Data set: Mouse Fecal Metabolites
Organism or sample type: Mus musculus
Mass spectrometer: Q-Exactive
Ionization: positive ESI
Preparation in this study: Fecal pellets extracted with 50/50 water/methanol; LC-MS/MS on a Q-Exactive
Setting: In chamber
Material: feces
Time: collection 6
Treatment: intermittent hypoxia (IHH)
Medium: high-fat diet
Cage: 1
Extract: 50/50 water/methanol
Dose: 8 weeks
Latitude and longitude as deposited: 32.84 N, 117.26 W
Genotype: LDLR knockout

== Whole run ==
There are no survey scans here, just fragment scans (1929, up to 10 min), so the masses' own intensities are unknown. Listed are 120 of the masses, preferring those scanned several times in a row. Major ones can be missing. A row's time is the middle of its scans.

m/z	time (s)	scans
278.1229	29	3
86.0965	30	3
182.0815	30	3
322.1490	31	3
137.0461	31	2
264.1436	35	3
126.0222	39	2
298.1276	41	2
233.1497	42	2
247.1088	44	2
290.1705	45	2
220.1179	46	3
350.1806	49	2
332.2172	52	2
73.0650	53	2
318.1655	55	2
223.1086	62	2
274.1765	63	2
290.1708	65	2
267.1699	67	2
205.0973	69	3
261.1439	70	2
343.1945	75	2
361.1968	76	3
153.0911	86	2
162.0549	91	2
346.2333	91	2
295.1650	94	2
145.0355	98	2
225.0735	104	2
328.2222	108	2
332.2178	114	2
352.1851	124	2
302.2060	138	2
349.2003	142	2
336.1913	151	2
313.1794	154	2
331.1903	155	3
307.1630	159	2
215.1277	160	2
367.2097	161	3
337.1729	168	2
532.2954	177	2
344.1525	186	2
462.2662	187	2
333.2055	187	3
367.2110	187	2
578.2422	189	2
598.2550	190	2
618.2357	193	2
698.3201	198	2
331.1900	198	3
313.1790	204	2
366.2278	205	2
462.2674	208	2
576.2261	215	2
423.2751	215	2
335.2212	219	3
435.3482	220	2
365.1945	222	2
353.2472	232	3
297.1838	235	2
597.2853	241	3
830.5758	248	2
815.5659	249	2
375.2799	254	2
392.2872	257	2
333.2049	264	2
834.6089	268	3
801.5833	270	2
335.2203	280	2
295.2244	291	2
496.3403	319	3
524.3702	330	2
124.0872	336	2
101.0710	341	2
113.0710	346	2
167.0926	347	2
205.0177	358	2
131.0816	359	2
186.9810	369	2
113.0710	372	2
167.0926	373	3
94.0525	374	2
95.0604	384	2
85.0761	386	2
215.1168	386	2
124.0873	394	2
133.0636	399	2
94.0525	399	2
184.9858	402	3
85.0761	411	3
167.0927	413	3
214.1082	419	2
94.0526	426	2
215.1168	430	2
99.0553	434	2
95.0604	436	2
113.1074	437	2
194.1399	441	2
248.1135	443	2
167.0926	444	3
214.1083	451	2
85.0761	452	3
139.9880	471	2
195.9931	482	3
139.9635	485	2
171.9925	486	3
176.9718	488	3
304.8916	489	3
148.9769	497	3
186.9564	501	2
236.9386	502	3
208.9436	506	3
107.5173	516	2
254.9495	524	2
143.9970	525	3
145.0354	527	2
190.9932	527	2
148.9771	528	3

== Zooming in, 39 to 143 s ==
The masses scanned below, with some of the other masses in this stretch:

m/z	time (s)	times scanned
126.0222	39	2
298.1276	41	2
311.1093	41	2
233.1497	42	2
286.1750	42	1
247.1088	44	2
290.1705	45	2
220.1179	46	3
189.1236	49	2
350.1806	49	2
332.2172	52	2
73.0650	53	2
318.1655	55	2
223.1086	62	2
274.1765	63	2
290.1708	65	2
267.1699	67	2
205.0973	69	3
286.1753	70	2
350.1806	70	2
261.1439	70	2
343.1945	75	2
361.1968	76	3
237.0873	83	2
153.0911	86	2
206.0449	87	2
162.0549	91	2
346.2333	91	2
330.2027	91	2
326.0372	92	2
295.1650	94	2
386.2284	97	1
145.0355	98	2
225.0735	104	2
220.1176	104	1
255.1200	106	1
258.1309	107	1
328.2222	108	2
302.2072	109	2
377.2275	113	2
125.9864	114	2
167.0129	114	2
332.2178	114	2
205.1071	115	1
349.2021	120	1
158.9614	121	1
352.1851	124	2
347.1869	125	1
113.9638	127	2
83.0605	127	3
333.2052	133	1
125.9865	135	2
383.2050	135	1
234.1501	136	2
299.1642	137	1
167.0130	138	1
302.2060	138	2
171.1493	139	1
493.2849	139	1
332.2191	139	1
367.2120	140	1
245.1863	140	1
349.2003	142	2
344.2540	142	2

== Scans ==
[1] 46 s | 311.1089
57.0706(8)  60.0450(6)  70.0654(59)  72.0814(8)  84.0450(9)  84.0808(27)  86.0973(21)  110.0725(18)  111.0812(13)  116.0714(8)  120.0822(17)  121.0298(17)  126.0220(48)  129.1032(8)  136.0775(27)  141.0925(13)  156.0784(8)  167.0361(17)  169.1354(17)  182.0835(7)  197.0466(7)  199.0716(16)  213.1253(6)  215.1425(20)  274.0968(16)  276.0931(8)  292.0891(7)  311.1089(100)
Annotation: Low-mass fragments fit 129.1032 C6H13N2O+, 116.0714 C5H10NO2+, 111.0812 C7H11O+, 86.0973 C5H12N+, 84.0808 C5H10N+, 84.0450 C4H6NO+, 72.0814 C4H10N+, 70.0654 C4H8N+, 60.0450 C2H6NO+, 57.0706 C4H9+. No formula scored well. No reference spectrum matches.

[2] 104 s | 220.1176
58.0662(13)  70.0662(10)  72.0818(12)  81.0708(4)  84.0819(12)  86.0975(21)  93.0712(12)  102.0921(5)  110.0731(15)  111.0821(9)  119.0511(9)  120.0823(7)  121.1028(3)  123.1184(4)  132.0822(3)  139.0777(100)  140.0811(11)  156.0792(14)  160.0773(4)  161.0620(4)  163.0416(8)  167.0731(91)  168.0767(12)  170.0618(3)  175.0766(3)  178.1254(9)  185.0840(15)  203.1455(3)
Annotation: Best ion formula, uncertain: C9H18NO5+. The call may need more than this one scan. Much of the strong signal is not assigned to this ion.

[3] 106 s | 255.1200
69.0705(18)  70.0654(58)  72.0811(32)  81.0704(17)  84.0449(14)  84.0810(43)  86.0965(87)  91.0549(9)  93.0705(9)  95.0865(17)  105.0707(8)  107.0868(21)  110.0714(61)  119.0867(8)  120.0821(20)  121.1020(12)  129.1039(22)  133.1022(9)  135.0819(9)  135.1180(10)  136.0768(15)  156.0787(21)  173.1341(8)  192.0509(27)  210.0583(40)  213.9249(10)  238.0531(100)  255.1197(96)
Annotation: Low-mass fragments fit 105.0707 C8H9+, 95.0865 C7H11+, 93.0705 C7H9+, 91.0549 C7H7+, 86.0965 C5H12N+, 84.0810 C5H10N+, 81.0704 C6H9+, 72.0811 C4H10N+, 70.0654 C4H8N+, 69.0705 C5H9+. No formula scored well. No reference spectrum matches.

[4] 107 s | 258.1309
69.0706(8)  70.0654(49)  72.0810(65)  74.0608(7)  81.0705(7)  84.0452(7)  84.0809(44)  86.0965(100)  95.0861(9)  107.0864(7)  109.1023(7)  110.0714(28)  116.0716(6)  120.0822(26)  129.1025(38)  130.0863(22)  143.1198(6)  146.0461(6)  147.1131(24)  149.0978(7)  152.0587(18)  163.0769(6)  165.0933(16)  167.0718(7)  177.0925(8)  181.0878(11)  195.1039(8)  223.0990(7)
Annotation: Low-mass fragments fit 116.0716 C5H10NO2+, 107.0864 C8H11+, 95.0861 C7H11+, 86.0965 C5H12N+, 84.0809 C5H10N+, 81.0705 C6H9+, 74.0608 C3H8NO+, 72.0810 C4H10N+, 70.0654 C4H8N+, 69.0706 C5H9+. No formula scored well. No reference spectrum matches.

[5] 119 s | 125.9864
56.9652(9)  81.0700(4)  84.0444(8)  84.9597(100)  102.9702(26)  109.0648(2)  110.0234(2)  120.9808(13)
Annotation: Probably not a sample metabolite as such: calcium adduct ion, CaC3H4NO2+. (p = 0.65)

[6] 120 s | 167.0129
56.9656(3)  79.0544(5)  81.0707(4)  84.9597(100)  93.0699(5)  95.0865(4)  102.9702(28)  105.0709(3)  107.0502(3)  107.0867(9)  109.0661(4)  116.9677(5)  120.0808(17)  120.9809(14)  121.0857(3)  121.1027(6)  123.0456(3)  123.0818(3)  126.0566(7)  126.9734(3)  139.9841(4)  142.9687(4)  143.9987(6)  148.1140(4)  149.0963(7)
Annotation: Likely inorganic or metal-containing ion. (p = 0.80)

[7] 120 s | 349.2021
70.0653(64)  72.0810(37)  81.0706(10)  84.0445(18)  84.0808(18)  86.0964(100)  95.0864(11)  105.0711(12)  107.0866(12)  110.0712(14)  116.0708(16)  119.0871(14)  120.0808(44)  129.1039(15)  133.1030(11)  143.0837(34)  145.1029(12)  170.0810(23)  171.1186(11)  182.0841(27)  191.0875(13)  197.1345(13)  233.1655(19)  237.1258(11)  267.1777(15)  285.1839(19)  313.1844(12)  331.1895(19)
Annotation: Low-mass fragments fit 120.0808 C8H10N+, 116.0708 C5H10NO2+, 107.0866 C8H11+, 95.0864 C7H11+, 86.0964 C5H12N+, 84.0808 C5H10N+, 84.0445 C4H6NO+, 81.0706 C6H9+, 72.0810 C4H10N+, 70.0653 C4H8N+. No formula scored well. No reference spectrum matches.

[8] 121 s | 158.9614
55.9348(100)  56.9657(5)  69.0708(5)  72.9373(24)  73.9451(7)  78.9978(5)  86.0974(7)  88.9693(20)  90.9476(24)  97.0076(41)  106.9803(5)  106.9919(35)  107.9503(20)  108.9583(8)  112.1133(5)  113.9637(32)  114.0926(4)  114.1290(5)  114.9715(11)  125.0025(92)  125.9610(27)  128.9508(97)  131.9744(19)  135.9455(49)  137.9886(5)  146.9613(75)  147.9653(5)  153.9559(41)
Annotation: Likely salt cluster ion. (p = 0.80)

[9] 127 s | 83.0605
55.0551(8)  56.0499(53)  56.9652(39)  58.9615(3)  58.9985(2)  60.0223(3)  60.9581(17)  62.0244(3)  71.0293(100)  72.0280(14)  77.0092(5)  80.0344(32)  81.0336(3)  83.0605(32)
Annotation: The ion is C4H7N2+. A better scan would help confirm this. Much of the strong signal is not assigned to this ion.

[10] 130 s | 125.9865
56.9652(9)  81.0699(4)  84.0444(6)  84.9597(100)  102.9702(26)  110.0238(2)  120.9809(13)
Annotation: Probably not a sample metabolite as such: calcium adduct ion, CaC3H4NO2+. (p = 0.65)

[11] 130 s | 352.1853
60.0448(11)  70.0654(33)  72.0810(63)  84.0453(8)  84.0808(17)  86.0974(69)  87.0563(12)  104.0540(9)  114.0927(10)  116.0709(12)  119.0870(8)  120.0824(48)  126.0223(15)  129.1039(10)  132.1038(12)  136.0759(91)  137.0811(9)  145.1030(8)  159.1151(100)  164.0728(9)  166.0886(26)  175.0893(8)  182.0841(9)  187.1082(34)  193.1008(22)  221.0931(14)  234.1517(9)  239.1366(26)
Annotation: The ion is C17H26N3O5+. (p = 1.00).
Fragment ions: 60.0448 C2H6NO+; 70.0654 C4H8N+; 72.0810 C4H10N+; 84.0453 C4H6NO+; 84.0808 C5H10N+; 86.0974 C5H12N+; 87.0563 C3H7N2O+; 116.0709 C5H10NO2+; 136.0759 C8H10NO+; 187.1082 C8H15N2O3+; 193.1008 C15H13+; 221.0931 C11H13N2O3+

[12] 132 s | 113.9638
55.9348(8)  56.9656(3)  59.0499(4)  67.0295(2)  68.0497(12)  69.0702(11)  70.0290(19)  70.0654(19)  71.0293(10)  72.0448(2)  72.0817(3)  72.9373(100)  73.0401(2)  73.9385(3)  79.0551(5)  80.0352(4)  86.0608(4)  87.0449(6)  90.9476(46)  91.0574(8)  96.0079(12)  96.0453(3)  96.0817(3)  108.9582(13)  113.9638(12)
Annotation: Probably not a sample metabolite as such: iron adduct ion, FeC2H4NO+. (p = 0.97)

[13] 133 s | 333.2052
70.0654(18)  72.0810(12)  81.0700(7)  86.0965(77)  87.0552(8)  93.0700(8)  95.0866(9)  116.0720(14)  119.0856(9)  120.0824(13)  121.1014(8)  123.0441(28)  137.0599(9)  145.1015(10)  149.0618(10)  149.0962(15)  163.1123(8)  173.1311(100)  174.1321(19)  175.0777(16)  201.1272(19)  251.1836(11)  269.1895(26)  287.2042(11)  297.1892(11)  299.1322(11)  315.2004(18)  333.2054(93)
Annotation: Losses from the precursor: CH2O2 + H2O to 269.1895. Low-mass fragments fit 163.1123 C11H15O+, 145.1015 C11H13+, 121.1014 C9H13+, 119.0856 C9H11+, 95.0866 C7H11+, 93.0700 C7H9+, 87.0552 C3H7N2O+, 86.0965 C5H12N+, 81.0700 C6H9+, 72.0810 C4H10N+, 70.0654 C4H8N+. No formula scored well. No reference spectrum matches.

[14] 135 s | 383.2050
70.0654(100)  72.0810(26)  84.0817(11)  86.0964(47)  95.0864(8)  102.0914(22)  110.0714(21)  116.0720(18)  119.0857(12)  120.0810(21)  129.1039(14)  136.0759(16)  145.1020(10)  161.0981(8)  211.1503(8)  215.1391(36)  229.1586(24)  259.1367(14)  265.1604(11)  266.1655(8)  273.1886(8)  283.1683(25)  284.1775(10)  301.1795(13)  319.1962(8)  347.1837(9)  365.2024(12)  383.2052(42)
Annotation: Best ion formula, uncertain: C16H27N6O5+. (p = 0.51).
Fragment ions: 70.0654 C4H8N+; 72.0810 C4H10N+; 84.0817 C5H10N+; 86.0964 C5H12N+; 95.0864 C7H11+; 102.0914 C5H12NO+; 110.0714 C5H8N3+; 119.0857 C9H11+; 120.0810 C8H10N+; 136.0759 C8H10NO+; 145.1020 C11H13+; 215.1391 C10H19N2O3+; 229.1586 C14H19N3+•; 265.1604 C8H21N6O4+; 283.1683 C15H19N6+; 347.1837 C16H23N6O3+; 383.2052 C16H27N6O5+ (precursor)

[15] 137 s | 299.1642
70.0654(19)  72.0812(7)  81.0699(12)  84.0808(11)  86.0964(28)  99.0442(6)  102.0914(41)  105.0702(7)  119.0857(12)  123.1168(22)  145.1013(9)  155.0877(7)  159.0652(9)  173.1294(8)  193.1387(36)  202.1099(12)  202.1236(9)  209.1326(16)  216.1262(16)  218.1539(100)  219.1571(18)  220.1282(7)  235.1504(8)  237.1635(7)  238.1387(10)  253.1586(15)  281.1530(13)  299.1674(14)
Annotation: Losses from the precursor: H2O to 281.1530, CH2O2 to 253.1586. Low-mass fragments fit 145.1013 C11H13+, 123.1168 C9H15+, 119.0857 C9H11+, 105.0702 C8H9+, 86.0964 C5H12N+, 84.0808 C5H10N+, 81.0699 C6H9+, 72.0812 C4H10N+, 70.0654 C4H8N+. No formula scored well. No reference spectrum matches.

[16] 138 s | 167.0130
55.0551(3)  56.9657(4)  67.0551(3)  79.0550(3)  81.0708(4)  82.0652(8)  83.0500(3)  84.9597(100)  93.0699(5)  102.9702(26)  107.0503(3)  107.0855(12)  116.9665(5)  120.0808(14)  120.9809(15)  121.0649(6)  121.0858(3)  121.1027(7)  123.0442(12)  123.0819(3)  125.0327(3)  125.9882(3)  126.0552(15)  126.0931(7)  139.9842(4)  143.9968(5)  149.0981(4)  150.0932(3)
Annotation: Probably not a sample metabolite as such: calcium adduct ion, CaC5H7N2O2+. A better scan would help confirm this. (p = 0.87)

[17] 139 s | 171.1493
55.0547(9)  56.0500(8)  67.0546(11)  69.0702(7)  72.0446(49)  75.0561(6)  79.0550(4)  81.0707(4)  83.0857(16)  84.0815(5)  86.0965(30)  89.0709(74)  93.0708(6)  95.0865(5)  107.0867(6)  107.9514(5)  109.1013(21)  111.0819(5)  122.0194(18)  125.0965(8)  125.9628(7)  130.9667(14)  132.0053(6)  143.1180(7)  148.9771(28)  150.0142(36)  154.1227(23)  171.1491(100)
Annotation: [M+H]+ of C9H18N2O; best candidate, uncertain: 3-Cyclohexyl-1,1-dimethylurea, CN(C)C(=O)NC1CCCCC1. (p = 0.60).
Chance of each structure for C9H18N2O [M+H]+: 3-Cyclohexyl-1,1-dimethylurea, CN(C)C(=O)NC1CCCCC1 (60%); other (40%)
Fragment ions: 55.0547 C4H7+; 56.0500 C3H6N+; 67.0546 C5H7+; 69.0702 C5H9+; 72.0446 C3H6NO+; 75.0561 C2H7N2O+; 79.0550 C6H7+; 81.0707 C6H9+; 83.0857 C6H11+; 84.0815 C5H10N+; 86.0965 C5H12N+; 89.0709 C3H9N2O+; 93.0708 C7H9+; 95.0865 C7H11+; 109.1013 C8H13+; 125.0965 C8H13O+; 143.1180 C7H15N2O+; 154.1227 C9H16NO+; 171.1491 C9H19N2O+ (precursor)

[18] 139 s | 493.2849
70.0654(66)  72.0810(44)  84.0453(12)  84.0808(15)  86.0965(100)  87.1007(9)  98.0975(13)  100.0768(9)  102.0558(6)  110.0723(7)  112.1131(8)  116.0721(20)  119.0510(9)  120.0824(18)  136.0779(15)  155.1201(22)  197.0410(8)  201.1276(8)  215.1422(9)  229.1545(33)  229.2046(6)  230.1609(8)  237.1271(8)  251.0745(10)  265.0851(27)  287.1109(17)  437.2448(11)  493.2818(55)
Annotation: Low-mass fragments fit 112.1131 C7H14N+, 102.0558 C4H8NO2+, 100.0768 C5H10NO+, 98.0975 C6H12N+, 86.0965 C5H12N+, 84.0808 C5H10N+, 84.0453 C4H6NO+, 72.0810 C4H10N+, 70.0654 C4H8N+. No formula scored well. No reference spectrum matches.

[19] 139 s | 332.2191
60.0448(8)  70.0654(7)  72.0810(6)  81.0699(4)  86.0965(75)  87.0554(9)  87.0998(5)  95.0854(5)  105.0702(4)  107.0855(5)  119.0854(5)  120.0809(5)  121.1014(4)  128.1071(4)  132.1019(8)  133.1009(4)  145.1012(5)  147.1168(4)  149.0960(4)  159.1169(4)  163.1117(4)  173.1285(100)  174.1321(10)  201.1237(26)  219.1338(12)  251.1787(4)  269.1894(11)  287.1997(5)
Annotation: Tentatively Ser-Ile-Leu, CCC(C)C(NC(=O)C(N)CO)C(=O)NC(CC(C)C)C(=O)O or a related isomer (C15H29N3O5, [M+H]+). (p = 0.51). Likely class: Carboxylic acids and derivatives.
Fragment ions: 60.0448 C2H6NO+; 70.0654 C4H8N+; 72.0810 C4H10N+; 86.0965 C5H12N+; 87.0554 C3H7N2O+; 95.0854 C7H11+; 107.0855 C8H11+; 119.0854 C9H11+; 120.0809 C8H10N+; 121.1014 C9H13+; 128.1071 C7H14NO+; 132.1019 C6H14NO2+; 133.1009 C10H13+; 145.1012 C11H13+; 159.1169 C12H15+; 173.1285 C8H17N2O2+; 201.1237 C9H17N2O3+; 219.1338 C9H19N2O4+

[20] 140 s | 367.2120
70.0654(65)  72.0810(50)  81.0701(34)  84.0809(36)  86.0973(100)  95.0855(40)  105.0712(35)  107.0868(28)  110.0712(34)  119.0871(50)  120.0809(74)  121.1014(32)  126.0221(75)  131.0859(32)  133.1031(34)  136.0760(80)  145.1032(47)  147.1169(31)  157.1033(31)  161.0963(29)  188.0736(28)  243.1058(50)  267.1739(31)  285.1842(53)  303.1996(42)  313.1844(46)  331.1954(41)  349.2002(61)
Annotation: Losses from the precursor: H2O to 349.2002. Low-mass fragments fit 147.1169 C11H15+, 131.0859 C10H11+, 121.1014 C9H13+, 120.0809 C8H10N+, 95.0855 C7H11+, 86.0973 C5H12N+, 84.0809 C5H10N+, 81.0701 C6H9+, 72.0810 C4H10N+, 70.0654 C4H8N+. Candidate ion formulas, none certain: C21H27N4O2+, score 0.25. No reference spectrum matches.

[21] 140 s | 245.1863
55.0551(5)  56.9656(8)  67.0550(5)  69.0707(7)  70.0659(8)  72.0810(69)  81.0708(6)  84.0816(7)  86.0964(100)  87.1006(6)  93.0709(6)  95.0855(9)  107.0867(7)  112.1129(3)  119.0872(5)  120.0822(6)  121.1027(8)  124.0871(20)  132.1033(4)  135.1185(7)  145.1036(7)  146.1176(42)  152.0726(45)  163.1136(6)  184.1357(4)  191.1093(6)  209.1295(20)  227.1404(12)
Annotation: Tentatively H-Leu-Ile-OH, CCC(C)C(NC(=O)C(N)CC(C)C)C(=O)O or a related isomer (C12H24N2O3, [M+H]+). A better scan would help confirm this. (p = 0.51).
Chance of each structure for C12H24N2O3 [M+H]+: H-Leu-Ile-OH, CCC(C)C(NC(=O)C(N)CC(C)C)C(=O)O (20%); Isoleucylisoleucine, CCC(C)C(N)C(=O)NC(C(=O)O)C(C)CC (8%); Leucylleucine, CC(C)CC(N)C(=O)NC(CC(C)C)C(=O)O (6%); H-Ile-Leu-OH, CCC(C)C(N)C(=O)NC(CC(C)C)C(=O)O (3%); other (63%)
Fragment ions: 55.0551 C4H7+; 67.0550 C5H7+; 69.0707 C5H9+; 70.0659 C4H8N+; 72.0810 C4H10N+; 81.0708 C6H9+; 84.0816 C5H10N+; 86.0964 C5H12N+; 93.0709 C7H9+; 95.0855 C7H11+; 146.1176 C7H16NO2+

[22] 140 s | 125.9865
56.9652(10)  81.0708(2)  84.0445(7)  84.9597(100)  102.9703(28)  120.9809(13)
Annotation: Probably not a sample metabolite as such: calcium adduct ion, CaC3H4NO2+. (p = 0.65)

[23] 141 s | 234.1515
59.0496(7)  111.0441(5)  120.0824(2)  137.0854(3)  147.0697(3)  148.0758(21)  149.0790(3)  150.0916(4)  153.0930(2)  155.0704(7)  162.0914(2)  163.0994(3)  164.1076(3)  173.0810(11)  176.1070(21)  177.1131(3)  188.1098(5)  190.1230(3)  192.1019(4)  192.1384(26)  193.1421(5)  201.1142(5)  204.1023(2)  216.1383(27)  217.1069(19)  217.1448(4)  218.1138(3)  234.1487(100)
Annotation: Losses from the precursor: C2H6O to 188.1098. Low-mass fragments fit 59.0496 C3H7O+. No formula scored well. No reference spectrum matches.

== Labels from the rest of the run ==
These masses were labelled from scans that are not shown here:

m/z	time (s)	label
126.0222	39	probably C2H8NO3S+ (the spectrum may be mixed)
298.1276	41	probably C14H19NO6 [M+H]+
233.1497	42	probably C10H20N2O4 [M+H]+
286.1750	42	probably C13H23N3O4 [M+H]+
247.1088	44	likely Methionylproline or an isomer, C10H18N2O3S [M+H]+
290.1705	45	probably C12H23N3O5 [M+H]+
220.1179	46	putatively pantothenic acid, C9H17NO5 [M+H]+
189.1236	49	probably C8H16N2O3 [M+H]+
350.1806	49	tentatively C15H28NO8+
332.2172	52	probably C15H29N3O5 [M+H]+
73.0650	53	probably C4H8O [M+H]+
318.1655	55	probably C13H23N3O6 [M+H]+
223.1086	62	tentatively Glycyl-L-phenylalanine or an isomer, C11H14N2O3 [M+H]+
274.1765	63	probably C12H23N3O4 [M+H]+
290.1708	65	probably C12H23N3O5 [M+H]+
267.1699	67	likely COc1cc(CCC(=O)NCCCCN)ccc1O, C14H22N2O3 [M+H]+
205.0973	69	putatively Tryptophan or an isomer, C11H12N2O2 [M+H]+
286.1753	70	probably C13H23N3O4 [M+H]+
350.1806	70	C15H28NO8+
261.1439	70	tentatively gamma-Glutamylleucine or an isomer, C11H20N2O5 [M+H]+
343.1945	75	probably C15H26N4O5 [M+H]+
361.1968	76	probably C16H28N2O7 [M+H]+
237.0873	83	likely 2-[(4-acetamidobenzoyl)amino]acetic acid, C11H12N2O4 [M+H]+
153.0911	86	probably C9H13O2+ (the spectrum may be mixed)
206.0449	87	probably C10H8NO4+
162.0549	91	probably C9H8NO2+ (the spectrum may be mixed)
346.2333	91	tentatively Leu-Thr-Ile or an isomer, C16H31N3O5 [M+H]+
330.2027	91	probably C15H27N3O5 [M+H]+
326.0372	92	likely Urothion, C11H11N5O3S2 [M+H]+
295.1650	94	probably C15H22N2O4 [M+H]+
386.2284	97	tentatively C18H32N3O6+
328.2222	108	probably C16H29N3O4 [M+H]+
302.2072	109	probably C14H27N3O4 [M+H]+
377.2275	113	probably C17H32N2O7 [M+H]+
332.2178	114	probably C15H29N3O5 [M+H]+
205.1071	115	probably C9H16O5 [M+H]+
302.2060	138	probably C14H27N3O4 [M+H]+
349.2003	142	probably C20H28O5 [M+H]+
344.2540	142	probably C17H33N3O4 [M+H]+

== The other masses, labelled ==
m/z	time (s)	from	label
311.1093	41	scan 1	unknown
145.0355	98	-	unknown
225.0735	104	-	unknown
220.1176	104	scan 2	tentatively C9H18NO5+ (the spectrum may be mixed)
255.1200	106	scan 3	unknown
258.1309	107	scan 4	unknown
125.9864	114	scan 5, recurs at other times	probably a calcium adduct ion (perhaps background, or a peak's tail)
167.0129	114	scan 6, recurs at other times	probably an inorganic or metal-containing ion (perhaps background, or a peak's tail)
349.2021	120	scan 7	unknown
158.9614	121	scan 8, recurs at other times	probably a salt cluster ion (perhaps background, or a peak's tail)
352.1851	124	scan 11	C17H26N3O5+
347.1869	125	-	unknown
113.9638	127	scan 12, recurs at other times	probably an iron adduct ion (perhaps background, or a peak's tail)
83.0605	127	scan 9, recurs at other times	probably C4H7N2+ (the spectrum may be mixed) (perhaps background, or a peak's tail)
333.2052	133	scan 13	unknown
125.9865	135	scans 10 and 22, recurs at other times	probably a calcium adduct ion (perhaps background, or a peak's tail)
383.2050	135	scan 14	tentatively C16H27N6O5+
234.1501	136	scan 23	unknown
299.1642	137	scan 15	unknown
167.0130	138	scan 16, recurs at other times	probably a calcium adduct ion (perhaps background, or a peak's tail)
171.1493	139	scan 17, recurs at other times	tentatively 3-Cyclohexyl-1,1-dimethylurea, C9H18N2O [M+H]+ (perhaps background, or a peak's tail)
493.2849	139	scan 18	unknown
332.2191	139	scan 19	tentatively Ser-Ile-Leu or an isomer, C15H29N3O5 [M+H]+
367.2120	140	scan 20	unknown
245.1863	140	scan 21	tentatively H-Leu-Ile-OH or an isomer, C12H24N2O3 [M+H]+